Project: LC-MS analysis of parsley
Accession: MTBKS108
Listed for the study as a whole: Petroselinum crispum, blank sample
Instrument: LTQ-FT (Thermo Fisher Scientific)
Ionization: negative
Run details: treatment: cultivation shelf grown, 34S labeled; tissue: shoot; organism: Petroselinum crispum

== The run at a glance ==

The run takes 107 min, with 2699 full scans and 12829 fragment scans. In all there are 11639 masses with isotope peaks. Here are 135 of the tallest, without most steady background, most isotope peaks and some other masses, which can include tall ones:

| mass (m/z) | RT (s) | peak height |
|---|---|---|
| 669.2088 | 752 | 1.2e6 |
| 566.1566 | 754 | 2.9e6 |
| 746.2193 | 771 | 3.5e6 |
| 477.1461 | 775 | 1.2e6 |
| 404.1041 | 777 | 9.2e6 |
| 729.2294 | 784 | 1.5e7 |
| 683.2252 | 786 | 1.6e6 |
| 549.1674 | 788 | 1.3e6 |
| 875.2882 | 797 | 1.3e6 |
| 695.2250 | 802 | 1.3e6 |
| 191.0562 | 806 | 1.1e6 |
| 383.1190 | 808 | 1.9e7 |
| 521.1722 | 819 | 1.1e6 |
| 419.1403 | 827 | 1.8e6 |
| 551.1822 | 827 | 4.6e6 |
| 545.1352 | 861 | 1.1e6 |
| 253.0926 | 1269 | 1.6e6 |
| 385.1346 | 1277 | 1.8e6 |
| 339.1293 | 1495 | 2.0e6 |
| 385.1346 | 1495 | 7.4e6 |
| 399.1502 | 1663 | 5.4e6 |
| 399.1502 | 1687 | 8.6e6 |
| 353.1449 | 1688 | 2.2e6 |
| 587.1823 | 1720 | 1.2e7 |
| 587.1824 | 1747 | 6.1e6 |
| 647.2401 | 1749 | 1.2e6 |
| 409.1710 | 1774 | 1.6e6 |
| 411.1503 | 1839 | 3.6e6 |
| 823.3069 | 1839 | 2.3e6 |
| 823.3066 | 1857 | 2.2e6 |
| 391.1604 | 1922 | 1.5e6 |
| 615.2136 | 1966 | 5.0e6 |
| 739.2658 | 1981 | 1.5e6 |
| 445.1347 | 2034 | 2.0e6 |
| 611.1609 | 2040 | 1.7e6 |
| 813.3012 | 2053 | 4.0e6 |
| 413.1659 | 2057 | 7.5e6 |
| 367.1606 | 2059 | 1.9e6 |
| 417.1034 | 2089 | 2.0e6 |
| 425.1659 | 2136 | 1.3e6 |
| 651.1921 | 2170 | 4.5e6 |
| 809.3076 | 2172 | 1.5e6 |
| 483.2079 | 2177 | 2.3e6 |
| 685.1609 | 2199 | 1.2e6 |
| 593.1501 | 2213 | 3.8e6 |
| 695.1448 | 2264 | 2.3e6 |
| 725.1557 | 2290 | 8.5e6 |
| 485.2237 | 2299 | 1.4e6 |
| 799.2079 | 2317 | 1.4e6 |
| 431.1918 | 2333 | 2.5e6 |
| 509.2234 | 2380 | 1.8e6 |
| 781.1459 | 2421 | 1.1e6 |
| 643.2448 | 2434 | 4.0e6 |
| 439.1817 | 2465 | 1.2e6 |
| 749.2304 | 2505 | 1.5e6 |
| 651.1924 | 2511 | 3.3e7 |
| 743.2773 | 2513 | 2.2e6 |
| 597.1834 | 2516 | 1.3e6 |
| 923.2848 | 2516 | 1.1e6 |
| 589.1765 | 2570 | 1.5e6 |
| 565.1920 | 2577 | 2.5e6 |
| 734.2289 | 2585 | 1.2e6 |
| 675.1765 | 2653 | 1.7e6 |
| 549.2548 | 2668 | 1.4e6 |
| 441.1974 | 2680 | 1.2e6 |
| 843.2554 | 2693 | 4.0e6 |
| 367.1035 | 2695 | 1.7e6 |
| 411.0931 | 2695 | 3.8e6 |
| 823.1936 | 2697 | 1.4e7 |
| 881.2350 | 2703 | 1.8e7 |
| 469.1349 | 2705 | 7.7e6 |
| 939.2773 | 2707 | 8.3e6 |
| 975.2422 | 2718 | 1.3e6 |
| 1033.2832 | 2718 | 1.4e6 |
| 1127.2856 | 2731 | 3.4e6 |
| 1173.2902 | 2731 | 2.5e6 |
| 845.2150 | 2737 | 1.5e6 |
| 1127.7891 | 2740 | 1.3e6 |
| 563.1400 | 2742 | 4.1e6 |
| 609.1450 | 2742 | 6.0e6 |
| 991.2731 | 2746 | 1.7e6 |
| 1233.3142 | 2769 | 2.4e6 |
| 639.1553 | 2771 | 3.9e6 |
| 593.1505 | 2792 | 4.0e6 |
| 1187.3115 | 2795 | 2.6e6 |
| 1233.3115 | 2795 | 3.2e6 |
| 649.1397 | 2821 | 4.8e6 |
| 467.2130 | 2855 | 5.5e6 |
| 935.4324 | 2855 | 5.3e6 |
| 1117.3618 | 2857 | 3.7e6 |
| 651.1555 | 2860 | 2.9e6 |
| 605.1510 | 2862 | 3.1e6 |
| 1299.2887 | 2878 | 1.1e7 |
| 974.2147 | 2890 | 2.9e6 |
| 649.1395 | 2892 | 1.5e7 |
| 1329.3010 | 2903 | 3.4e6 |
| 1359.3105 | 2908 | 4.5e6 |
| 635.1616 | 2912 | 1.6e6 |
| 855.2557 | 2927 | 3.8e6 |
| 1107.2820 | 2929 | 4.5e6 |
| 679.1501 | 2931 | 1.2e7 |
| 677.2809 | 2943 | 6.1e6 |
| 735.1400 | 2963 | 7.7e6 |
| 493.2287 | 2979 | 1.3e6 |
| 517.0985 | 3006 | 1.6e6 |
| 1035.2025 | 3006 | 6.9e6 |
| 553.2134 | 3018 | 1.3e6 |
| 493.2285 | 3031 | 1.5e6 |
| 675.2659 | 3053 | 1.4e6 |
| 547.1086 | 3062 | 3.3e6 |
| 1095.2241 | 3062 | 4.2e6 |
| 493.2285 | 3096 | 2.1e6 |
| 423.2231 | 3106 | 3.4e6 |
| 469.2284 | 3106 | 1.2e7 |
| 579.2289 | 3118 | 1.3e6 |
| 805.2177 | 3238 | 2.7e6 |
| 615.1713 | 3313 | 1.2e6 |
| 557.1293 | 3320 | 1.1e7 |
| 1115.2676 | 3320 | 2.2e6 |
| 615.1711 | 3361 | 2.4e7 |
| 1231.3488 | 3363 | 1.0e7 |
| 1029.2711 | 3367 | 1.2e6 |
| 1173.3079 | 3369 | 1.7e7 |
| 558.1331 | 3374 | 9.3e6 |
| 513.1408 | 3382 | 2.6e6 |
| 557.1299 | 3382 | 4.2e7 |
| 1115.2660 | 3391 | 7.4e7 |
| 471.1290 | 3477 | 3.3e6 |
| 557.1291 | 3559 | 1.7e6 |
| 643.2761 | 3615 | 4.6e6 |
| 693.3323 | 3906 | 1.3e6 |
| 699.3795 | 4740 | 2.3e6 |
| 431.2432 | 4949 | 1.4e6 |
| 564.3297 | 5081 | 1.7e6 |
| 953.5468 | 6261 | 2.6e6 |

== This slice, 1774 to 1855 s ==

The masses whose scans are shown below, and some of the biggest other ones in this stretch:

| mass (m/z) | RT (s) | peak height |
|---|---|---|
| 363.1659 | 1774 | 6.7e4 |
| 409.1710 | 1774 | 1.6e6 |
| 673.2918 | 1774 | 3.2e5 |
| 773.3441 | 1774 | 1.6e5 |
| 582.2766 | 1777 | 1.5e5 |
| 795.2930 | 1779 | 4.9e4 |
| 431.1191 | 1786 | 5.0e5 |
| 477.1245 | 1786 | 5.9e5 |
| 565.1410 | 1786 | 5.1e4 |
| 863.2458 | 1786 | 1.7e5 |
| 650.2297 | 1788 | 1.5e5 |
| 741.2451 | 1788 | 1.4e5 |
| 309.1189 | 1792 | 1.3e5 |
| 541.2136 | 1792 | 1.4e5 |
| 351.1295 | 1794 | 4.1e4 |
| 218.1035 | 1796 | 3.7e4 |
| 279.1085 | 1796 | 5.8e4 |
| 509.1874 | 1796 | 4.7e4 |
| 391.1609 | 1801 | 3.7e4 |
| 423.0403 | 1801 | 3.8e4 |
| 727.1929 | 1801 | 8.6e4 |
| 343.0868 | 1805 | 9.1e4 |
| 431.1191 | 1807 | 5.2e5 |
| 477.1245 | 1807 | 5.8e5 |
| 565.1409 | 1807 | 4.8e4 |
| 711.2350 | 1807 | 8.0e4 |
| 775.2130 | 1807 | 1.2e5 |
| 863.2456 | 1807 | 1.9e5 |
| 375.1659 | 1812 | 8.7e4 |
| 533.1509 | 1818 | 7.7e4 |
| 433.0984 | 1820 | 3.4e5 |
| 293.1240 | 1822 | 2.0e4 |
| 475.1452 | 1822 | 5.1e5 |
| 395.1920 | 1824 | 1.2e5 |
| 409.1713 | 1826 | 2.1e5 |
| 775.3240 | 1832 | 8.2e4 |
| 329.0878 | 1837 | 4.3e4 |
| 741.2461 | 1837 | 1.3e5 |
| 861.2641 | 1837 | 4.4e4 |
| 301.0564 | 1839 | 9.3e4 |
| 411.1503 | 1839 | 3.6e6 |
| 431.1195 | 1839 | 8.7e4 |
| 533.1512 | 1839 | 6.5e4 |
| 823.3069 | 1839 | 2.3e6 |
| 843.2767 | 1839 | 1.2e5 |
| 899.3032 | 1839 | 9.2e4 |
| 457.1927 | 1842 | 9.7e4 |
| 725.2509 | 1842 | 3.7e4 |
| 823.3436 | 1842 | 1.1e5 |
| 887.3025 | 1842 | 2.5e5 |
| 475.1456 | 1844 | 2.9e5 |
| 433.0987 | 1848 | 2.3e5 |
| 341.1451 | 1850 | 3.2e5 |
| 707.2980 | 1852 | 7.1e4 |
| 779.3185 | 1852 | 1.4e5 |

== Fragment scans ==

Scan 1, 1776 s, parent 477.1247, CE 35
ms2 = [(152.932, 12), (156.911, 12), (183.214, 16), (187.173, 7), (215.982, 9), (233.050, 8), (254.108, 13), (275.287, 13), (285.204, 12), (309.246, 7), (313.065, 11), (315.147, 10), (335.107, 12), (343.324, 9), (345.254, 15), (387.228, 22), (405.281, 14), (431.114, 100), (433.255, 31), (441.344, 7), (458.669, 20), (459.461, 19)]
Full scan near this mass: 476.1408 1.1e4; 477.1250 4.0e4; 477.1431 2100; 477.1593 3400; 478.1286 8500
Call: Tentative composition C19H25O14-. Much of the strong signal is not assigned to this ion.

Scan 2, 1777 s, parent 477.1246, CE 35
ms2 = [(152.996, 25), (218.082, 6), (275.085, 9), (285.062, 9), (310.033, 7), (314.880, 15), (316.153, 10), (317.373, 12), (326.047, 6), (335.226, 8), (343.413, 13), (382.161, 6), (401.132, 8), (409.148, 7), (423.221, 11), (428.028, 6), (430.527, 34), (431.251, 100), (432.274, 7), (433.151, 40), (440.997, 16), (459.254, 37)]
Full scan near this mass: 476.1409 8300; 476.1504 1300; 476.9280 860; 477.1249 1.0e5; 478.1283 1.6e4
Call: Tentative composition C19H25O14-. A better scan would help confirm this. Much of the strong signal is not assigned to this ion.

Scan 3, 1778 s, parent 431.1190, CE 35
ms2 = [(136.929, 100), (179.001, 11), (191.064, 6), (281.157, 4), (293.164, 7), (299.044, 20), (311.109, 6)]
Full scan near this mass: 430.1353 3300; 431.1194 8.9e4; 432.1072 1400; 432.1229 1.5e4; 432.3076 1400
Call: Comes out with scan 1, and the two masses fit one molecule, C18H24O12, as [M+HCOO]- there and [M-H]- here. So this ion is probably C18H23O12-.

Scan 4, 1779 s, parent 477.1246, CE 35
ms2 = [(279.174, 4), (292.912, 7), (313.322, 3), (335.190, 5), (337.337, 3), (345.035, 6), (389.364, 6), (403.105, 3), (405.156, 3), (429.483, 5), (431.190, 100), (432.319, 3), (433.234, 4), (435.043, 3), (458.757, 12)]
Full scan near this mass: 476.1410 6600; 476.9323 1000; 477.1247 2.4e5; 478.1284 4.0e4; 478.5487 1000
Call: Tentative composition C19H25O14-. A better scan would help confirm this. Much of the strong signal is not assigned to this ion.

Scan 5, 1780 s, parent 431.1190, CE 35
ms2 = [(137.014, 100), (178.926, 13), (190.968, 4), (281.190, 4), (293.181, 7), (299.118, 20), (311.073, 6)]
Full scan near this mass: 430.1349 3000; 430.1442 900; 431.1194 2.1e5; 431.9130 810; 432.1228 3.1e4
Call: Appears at about the same time as scan 1, and together they fit one molecule, C18H24O12, as [M+HCOO]- there and [M-H]- here. The ion is then C18H23O12-.

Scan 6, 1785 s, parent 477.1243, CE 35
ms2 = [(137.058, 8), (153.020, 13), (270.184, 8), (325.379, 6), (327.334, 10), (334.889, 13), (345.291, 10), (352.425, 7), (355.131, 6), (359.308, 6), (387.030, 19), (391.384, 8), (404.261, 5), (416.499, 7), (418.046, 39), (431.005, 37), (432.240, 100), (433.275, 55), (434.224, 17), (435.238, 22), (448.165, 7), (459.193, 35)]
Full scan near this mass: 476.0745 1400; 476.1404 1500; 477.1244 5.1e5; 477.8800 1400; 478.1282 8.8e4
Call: Tentative composition C19H25O14-. A better scan would help confirm this. Much of the strong signal is not assigned to this ion.

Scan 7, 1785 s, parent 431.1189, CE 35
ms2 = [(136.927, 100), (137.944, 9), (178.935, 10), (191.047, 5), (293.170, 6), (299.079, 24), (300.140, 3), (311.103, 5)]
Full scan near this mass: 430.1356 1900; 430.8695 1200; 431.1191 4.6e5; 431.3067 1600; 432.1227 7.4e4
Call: Comes out with scan 1, and together they fit one molecule, C18H24O12, as [M+HCOO]- there and [M-H]- here. So this ion is probably C18H23O12-.

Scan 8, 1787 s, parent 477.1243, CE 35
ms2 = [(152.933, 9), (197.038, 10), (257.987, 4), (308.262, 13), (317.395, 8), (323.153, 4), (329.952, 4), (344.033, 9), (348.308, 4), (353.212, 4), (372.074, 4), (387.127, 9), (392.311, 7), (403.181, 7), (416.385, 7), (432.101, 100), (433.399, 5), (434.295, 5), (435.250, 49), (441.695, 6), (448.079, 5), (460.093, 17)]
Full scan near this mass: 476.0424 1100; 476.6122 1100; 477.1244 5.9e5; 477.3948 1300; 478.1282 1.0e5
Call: Tentative composition C19H25O14-. A better scan would help confirm this. Much of the strong signal is not assigned to this ion.

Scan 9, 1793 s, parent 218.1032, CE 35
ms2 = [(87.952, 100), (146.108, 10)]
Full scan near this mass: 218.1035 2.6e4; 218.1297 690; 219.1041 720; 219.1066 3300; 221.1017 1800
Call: Tentative composition C9H16NO5-. Much of the strong signal is not assigned to this ion.

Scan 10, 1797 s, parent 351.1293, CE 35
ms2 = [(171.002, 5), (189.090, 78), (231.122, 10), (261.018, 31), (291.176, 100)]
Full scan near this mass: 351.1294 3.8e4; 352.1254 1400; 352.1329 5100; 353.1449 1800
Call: Tentative composition C14H23O10-. A better scan would help confirm this. Much of the strong signal is not assigned to this ion.

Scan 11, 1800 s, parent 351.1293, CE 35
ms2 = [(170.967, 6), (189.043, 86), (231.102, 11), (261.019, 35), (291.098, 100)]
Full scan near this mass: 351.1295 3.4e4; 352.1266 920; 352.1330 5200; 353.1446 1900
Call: Tentative composition C14H23O10-. A better scan would help confirm this. Much of the strong signal is not assigned to this ion.

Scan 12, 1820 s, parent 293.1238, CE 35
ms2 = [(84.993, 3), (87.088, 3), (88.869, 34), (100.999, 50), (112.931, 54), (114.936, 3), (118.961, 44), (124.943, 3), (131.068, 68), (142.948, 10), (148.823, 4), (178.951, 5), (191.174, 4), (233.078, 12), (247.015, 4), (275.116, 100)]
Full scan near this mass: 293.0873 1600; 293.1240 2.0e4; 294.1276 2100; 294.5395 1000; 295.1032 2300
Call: Tentative composition C12H21O8-. Much of the strong signal is not assigned to this ion.

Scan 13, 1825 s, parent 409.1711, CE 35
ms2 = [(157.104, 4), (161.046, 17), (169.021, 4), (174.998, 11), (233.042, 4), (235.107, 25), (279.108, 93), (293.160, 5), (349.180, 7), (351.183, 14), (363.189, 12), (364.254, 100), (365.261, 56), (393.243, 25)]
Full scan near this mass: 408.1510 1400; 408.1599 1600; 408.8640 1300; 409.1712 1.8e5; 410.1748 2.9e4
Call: Tentative composition C17H29O11-. Much of the strong signal is not assigned to this ion.

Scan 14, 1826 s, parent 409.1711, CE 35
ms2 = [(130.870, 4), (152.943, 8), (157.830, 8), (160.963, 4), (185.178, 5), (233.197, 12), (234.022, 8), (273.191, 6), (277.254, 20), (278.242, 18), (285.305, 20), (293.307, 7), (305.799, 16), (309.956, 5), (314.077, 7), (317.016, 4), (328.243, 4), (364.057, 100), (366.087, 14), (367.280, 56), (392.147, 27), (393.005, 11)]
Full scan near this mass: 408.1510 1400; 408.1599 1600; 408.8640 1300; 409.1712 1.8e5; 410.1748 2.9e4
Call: Tentative composition C17H29O11-. Another ion of the same compound would help confirm this. Much of the strong signal is not assigned to this ion.

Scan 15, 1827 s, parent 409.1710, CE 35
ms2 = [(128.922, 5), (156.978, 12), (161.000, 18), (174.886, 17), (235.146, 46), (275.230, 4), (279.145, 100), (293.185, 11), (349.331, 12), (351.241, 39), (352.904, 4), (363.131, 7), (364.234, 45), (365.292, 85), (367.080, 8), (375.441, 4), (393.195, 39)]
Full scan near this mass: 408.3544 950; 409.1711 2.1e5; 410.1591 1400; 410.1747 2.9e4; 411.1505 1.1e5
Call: Tentative composition C17H29O11-. Another ion of the same compound would help confirm this. Much of the strong signal is not assigned to this ion.

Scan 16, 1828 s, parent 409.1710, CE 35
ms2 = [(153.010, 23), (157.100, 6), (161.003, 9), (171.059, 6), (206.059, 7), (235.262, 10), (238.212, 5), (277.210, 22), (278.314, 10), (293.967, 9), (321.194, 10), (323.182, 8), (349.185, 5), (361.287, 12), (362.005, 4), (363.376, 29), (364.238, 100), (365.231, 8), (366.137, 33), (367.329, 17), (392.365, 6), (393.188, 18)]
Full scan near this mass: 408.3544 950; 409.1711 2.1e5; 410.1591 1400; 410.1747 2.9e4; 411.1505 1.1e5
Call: Tentative composition C17H29O11-. Another ion of the same compound would help confirm this. Much of the strong signal is not assigned to this ion.

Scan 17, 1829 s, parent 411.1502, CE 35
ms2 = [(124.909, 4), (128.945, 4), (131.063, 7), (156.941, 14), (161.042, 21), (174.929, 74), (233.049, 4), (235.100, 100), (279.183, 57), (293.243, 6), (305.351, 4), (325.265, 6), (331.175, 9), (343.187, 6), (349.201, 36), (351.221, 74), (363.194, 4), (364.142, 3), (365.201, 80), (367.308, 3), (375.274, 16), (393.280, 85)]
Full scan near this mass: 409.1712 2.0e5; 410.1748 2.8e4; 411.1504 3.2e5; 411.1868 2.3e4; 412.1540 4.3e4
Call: Tentative composition C16H27O12-. A better scan would help confirm this. Much of the strong signal is not assigned to this ion.

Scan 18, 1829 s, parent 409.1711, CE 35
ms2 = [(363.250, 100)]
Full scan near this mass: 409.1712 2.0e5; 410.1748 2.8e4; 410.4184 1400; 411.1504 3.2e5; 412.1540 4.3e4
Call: Ion formula C17H29O11-; adduct and structure open. A better scan would help confirm this. Much of the strong signal is not assigned to this ion.

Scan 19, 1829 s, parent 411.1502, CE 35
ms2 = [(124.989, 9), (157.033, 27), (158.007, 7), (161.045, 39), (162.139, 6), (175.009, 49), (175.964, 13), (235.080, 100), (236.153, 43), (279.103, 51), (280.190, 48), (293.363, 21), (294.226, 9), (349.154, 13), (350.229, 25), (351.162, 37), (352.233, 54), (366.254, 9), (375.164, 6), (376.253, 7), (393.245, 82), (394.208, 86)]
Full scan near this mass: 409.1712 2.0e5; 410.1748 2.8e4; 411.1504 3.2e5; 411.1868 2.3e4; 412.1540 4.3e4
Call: Tentative composition C16H27O12-. A better scan would help confirm this. Much of the strong signal is not assigned to this ion.

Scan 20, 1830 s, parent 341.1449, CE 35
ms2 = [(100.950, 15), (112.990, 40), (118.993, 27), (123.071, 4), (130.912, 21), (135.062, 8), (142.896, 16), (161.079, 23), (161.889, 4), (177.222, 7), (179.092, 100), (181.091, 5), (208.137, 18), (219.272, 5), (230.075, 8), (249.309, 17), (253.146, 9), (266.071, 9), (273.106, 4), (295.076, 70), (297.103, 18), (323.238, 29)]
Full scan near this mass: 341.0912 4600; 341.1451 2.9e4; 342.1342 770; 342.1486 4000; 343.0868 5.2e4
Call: Tentative composition C13H25O10-. Much of the strong signal is not assigned to this ion.

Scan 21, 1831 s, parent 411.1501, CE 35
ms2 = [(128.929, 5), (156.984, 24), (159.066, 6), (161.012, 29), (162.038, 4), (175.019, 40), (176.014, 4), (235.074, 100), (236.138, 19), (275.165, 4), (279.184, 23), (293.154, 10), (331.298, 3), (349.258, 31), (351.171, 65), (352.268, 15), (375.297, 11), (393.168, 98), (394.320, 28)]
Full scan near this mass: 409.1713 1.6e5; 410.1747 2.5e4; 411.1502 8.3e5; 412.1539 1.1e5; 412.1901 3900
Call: Tentative composition C16H27O12-. A better scan would help confirm this. Much of the strong signal is not assigned to this ion.

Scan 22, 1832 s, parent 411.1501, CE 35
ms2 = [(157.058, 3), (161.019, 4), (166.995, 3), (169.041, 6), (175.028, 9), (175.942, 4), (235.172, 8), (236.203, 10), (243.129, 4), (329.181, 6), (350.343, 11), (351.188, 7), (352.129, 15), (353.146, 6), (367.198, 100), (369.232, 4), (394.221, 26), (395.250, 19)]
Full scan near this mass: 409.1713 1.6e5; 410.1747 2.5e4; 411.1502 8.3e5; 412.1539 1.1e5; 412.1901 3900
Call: Tentative composition C16H27O12-. A better scan would help confirm this. Much of the strong signal is not assigned to this ion.

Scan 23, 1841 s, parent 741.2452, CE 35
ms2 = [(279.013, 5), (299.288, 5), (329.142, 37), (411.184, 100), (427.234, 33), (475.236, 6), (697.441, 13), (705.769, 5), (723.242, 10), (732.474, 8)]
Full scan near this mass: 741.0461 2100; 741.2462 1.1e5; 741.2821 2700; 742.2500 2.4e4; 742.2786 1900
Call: Formula candidates: C24H46N4O20P-, score 0.49.

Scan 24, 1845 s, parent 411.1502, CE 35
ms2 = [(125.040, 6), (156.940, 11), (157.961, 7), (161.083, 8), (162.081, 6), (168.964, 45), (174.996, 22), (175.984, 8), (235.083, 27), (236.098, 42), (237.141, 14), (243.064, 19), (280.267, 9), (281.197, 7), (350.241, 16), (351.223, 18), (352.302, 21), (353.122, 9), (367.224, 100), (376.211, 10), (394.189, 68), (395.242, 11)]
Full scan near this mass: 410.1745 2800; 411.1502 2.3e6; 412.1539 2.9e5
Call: Tentative composition C16H27O12-. A better scan would help confirm this. Much of the strong signal is not assigned to this ion.

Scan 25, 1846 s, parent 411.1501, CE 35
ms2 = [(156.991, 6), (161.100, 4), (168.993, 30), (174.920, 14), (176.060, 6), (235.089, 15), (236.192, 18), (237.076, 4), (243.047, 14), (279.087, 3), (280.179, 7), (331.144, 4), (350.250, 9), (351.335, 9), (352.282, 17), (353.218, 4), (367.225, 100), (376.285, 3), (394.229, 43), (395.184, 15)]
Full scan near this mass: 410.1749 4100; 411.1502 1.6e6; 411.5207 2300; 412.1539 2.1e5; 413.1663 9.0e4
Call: Tentative composition C16H27O12-. A better scan would help confirm this. Much of the strong signal is not assigned to this ion.

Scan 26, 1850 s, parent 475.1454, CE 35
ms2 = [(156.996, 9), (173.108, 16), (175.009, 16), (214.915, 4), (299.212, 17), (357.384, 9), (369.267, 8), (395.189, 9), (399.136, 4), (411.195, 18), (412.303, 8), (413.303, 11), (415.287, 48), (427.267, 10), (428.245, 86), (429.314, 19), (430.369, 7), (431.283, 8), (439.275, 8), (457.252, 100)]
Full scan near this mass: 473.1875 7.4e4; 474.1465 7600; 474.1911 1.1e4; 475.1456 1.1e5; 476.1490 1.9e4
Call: Tentative composition C20H27O13-. A better scan would help confirm this. Much of the strong signal is not assigned to this ion.

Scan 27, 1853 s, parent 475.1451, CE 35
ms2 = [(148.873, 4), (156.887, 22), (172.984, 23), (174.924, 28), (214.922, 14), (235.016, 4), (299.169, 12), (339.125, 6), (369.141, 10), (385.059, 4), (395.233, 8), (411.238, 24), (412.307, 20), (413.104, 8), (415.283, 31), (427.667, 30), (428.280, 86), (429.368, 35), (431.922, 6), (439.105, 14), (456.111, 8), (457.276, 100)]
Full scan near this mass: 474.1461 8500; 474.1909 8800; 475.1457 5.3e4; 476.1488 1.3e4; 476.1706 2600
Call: Tentative composition C20H27O13-. A better scan would help confirm this. Much of the strong signal is not assigned to this ion.

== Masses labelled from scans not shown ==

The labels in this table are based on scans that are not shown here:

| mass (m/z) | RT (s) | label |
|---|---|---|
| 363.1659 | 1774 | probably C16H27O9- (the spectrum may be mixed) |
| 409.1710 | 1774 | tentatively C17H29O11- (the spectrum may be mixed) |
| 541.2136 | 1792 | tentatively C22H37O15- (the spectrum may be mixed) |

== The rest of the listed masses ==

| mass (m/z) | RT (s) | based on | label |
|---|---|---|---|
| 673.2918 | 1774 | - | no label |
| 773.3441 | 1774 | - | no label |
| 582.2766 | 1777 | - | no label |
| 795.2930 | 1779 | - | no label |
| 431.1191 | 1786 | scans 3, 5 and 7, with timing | probably [M-H]- of the molecule that gives 477.1245 (tentatively C18H24O12) |
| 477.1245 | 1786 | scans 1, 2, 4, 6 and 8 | tentatively C19H25O14- (the spectrum may be mixed), which with 431.1191 and 863.2458 fits [M+HCOO]- of C18H24O12 |
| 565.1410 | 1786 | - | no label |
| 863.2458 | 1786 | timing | probably [2M-H]- of the molecule that gives 477.1245 (tentatively C18H24O12) |
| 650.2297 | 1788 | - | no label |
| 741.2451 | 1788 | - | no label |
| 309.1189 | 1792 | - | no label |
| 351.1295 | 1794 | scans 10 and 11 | tentatively C14H23O10- (the spectrum may be mixed) |
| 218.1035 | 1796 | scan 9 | tentatively C9H16NO5- (the spectrum may be mixed) |
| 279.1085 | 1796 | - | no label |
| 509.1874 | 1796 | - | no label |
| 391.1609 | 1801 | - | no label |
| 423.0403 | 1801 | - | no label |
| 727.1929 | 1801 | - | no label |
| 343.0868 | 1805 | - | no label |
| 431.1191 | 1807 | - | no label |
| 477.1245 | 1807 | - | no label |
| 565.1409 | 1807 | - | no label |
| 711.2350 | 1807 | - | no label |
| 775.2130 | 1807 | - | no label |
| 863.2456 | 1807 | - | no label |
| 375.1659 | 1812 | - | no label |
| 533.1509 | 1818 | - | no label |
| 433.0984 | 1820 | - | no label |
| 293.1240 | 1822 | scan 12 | tentatively C12H21O8- (the spectrum may be mixed) |
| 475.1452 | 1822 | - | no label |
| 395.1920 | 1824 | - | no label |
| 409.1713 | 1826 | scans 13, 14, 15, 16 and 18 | tentatively C17H29O11- (the spectrum may be mixed) |
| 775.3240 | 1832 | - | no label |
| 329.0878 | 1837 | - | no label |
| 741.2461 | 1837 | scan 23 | no label |
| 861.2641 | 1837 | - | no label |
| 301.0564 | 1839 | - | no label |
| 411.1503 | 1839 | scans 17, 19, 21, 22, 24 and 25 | tentatively C16H27O12- (the spectrum may be mixed) |
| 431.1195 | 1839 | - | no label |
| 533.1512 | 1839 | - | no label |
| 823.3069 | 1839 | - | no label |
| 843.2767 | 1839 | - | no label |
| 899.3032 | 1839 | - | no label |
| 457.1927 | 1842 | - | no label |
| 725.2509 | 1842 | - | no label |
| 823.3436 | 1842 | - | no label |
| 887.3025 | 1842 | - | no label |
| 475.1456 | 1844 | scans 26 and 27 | tentatively C20H27O13- (the spectrum may be mixed) |
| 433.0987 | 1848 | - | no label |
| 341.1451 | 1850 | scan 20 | tentatively C13H25O10- (the spectrum may be mixed) |
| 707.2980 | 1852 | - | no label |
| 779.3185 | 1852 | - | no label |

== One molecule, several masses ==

- At 1786 s, 3 masses probably come from one molecule, C18H24O12: 477.1245 [M+HCOO]-, 431.1191 [M-H]- and 863.2458 [2M-H]-.